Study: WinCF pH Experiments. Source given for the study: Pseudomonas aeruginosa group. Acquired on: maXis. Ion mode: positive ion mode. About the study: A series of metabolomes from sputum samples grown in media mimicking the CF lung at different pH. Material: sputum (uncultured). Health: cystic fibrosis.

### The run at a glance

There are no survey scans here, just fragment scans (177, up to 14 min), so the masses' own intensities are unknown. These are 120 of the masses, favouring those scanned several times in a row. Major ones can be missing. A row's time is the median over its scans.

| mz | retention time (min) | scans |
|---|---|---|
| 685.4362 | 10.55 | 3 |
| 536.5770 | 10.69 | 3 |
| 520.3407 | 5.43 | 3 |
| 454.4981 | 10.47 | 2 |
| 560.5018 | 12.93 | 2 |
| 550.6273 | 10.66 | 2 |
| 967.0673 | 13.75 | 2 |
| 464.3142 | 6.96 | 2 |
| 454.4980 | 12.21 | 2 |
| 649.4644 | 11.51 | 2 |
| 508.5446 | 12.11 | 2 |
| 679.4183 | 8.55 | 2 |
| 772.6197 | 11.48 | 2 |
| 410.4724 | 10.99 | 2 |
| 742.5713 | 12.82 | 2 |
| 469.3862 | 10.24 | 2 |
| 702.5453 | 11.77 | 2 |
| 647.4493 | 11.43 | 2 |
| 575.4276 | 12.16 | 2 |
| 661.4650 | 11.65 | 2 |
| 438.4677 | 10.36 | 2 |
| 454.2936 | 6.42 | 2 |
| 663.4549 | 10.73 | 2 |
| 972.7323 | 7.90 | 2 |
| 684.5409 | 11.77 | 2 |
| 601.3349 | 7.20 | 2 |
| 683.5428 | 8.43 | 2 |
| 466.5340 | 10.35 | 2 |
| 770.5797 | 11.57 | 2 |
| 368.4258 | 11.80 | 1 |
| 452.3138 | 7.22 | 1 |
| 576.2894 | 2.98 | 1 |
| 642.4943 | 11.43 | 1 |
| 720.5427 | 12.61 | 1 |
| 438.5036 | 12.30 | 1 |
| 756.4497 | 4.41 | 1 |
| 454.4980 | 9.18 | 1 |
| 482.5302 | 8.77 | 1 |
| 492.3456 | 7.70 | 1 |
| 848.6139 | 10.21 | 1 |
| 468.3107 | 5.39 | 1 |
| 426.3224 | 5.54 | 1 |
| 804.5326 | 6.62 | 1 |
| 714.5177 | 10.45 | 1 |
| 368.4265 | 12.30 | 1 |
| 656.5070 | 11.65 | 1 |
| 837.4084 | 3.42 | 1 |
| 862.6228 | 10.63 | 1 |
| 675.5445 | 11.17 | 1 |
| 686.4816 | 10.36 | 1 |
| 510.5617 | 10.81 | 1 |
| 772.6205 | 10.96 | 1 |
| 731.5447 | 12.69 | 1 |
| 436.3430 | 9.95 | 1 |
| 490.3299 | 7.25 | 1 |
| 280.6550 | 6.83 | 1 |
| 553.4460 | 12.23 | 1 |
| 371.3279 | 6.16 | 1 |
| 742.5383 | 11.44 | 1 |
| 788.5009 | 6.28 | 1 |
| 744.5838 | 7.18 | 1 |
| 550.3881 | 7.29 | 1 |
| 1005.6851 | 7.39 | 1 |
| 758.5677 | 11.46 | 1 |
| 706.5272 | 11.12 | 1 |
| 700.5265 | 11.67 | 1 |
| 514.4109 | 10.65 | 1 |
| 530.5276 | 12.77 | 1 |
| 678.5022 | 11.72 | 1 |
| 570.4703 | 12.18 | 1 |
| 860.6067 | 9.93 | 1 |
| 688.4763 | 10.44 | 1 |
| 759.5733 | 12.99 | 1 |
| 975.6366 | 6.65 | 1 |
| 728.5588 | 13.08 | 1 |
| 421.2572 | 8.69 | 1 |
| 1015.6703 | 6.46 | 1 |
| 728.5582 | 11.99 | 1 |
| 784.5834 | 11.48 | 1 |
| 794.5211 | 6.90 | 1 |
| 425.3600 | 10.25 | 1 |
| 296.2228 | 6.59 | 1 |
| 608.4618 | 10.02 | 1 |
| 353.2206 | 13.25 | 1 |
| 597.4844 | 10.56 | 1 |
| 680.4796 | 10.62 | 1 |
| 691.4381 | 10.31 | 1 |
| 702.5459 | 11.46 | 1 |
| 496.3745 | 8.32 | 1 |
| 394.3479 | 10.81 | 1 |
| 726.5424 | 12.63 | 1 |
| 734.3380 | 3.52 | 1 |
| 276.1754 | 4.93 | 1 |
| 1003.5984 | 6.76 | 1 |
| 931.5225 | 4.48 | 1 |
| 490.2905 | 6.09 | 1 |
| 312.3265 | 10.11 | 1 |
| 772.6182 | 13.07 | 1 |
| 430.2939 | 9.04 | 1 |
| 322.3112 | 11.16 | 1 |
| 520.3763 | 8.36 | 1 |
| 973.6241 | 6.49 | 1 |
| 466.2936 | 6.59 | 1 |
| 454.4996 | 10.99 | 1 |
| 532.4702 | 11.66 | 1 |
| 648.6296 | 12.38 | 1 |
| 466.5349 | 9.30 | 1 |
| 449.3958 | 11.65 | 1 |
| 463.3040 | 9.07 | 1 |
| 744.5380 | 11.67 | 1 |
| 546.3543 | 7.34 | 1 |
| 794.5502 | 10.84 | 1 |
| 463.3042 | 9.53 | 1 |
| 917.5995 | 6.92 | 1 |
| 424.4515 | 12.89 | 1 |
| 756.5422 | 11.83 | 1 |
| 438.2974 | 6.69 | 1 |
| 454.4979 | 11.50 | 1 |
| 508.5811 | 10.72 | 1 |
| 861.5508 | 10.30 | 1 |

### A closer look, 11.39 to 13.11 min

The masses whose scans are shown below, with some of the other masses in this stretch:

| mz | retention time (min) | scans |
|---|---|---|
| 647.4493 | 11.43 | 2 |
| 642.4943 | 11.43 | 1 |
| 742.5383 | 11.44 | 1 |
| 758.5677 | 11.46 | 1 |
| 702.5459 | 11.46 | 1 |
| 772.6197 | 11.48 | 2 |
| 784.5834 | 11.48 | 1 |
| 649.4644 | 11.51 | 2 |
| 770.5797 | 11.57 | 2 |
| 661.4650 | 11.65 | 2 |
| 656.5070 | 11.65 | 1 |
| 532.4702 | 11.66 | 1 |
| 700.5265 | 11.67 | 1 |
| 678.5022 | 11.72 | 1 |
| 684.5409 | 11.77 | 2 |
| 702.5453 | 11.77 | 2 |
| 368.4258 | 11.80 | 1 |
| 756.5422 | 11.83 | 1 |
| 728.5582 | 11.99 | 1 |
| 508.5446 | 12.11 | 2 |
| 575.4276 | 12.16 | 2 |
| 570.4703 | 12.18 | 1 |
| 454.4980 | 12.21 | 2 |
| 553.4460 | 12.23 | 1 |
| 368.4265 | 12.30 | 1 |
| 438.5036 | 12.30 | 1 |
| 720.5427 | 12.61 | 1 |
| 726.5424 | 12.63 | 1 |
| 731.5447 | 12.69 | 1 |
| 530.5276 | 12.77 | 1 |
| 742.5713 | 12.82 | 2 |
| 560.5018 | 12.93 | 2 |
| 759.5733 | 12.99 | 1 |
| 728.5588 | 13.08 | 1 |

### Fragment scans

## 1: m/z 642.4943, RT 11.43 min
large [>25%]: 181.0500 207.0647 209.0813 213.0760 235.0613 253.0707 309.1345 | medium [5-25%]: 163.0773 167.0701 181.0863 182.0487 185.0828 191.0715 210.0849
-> Ion formula probably C36H68NO8+. Confidence 0.79.
Assigned peaks: 309.1345: C16H21O6+ | 253.0707: C12H13O6+ | 235.0613: C12H11O5+ | 213.0760: C10H13O5+ | 209.0813: C11H13O4+ | 207.0647: C11H11O4+ | 191.0715: C14H9N+• | 185.0828: C12H11NO+• | 181.0863: C10H13O3+ | 181.0500: C9H9O4+ | 167.0701: C9H11O3+

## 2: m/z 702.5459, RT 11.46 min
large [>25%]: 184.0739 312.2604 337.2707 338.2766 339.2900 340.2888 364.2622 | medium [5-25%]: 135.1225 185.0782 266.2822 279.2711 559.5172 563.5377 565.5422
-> Ion formula probably C39H77NO7P+.

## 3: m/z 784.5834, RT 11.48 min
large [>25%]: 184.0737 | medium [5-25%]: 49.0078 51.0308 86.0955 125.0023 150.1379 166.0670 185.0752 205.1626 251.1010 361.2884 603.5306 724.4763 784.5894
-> Likely the lipid PC 36:3 (C44H82NO8P, [M+H]+). Confidence 0.81.
Assigned peaks: 784.5894: C44H83NO8P+ (precursor) | 603.5306: C39H71O4+ | 86.0955: C5H12N+ | 49.0078: C4H+

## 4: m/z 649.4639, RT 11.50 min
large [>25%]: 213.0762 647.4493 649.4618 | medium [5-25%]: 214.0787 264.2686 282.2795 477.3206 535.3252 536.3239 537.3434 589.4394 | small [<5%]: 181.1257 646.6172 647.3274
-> Neutral losses: C2H4O2 to 589.4394.

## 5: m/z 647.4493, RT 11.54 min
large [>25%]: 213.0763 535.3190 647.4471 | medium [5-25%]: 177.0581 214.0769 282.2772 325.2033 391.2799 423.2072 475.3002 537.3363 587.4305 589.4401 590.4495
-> Ion formula probably C36H64NaO8+. This ion alone may not settle the call.

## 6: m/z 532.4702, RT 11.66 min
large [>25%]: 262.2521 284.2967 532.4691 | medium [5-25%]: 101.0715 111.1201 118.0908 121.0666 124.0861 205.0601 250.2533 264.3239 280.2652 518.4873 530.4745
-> Small ions: 124.0861 C6H10N3+, 101.0715 C4H9N2O+.

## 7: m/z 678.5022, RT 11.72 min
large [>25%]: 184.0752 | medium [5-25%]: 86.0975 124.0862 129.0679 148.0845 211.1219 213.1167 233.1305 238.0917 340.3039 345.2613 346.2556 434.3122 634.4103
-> Small ions: 124.0862 C6H10N3+. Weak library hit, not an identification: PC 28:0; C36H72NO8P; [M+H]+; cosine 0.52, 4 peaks.

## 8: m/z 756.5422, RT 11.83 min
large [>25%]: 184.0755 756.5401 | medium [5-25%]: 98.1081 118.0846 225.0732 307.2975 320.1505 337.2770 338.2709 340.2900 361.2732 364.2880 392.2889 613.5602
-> No confident match or formula.

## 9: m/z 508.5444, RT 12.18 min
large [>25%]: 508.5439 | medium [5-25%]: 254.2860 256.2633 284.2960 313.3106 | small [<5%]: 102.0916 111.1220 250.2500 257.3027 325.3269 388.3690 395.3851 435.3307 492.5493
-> Ion formula probably C34H70NO+.

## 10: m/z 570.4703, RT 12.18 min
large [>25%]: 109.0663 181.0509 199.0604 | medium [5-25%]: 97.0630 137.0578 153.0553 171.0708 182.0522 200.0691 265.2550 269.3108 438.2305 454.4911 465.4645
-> Ion formula probably C33H64NO6+. A better scan would help confirm this.

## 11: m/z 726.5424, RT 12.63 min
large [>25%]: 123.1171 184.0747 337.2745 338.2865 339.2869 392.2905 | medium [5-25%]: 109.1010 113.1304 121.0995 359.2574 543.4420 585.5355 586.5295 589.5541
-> Ion C41H77NO7P+, likely [M+H]+ of C41H76NO7P; structure open. Confidence 0.75. Likely class: Glycerophospholipids.
Assigned peaks: 589.5541: C39H73O3+ | 586.5295: C35H73NO3P+ | 585.5355: C36H74O3P+ | 543.4420: C35H59O4+ | 392.2905: C20H43NO4P+ | 359.2574: C23H35O3+ | 339.2869: C21H39O3+ | 337.2745: C21H37O3+ | 123.1171: C9H15+ | 109.1010: C8H13+

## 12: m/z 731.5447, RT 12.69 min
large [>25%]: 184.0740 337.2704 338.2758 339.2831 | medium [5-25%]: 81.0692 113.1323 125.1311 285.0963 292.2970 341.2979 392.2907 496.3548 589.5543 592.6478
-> Small ions: 113.1323 C8H17+, 81.0692 C6H9+.

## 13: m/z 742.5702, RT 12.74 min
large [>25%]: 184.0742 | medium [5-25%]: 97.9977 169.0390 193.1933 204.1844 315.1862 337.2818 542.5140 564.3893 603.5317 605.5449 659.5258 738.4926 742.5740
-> Ion formula probably C42H81NO7P+. A better scan would help confirm this. Confidence 0.70.
Assigned peaks: 742.5740: C42H81NO7P+ (precursor) | 603.5317: C39H71O4+ | 542.5140: C33H68NO4+

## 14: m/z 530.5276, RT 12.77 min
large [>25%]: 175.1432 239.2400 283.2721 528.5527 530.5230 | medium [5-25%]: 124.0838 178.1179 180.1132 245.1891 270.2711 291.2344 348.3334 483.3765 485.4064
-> Ion formula probably C34H69NNaO+. This ion alone may not settle the call. Some main peaks are unassigned, so the spectrum may be mixed.

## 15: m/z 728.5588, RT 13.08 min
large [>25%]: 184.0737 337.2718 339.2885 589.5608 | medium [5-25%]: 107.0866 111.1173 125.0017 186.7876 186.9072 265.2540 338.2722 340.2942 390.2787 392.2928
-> Ion formula probably C41H79NO7P+. Confidence 0.75.
Assigned peaks: 339.2885: C21H39O3+ | 337.2718: C21H37O3+ | 265.2540: C18H33O+ | 111.1173: C8H15+

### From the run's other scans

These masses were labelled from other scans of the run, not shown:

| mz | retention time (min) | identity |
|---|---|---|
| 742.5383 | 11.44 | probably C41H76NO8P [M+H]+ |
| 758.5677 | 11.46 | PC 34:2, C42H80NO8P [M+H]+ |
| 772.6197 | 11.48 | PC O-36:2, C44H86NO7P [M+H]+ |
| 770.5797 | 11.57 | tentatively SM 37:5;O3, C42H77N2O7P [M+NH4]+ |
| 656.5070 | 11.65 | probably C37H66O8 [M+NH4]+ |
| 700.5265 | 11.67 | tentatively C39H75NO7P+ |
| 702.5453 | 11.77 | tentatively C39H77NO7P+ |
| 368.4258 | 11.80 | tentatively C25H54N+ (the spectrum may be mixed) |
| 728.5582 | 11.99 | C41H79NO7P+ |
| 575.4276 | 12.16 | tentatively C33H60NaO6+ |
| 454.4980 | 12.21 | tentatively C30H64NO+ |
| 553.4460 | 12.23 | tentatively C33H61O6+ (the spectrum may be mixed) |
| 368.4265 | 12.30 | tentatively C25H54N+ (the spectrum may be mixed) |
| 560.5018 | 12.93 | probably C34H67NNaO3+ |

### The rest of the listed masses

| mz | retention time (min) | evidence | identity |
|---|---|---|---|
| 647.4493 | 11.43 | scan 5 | tentatively C36H64NaO8+ |
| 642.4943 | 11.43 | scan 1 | tentatively C36H68NO8+ |
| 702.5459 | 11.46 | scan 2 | tentatively C39H77NO7P+ |
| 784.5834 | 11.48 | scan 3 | likely PC 36:3, C44H82NO8P [M+H]+ |
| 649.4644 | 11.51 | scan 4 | unknown |
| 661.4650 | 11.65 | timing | probably [M+Na]+ of the molecule that gives 656.5070 (C37H66O8) |
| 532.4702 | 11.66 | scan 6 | unknown |
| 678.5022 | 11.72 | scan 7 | unknown |
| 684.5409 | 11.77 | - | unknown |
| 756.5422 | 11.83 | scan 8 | unknown |
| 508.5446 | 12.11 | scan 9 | tentatively C34H70NO+ |
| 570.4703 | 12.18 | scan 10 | tentatively C33H64NO6+ |
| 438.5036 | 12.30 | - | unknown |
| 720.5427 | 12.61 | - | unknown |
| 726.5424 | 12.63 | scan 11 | probably C41H76NO7P [M+H]+ |
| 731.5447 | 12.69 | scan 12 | unknown |
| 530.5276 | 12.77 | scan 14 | tentatively C34H69NNaO+ (the spectrum may be mixed) |
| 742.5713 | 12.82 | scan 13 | tentatively C42H81NO7P+ |
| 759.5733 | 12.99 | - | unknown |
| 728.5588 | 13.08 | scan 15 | tentatively C41H79NO7P+ |

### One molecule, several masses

- At 11.65 min, 2 masses probably come from one molecule, C37H66O8: 656.5070 [M+NH4]+ and 661.4650 [M+Na]+.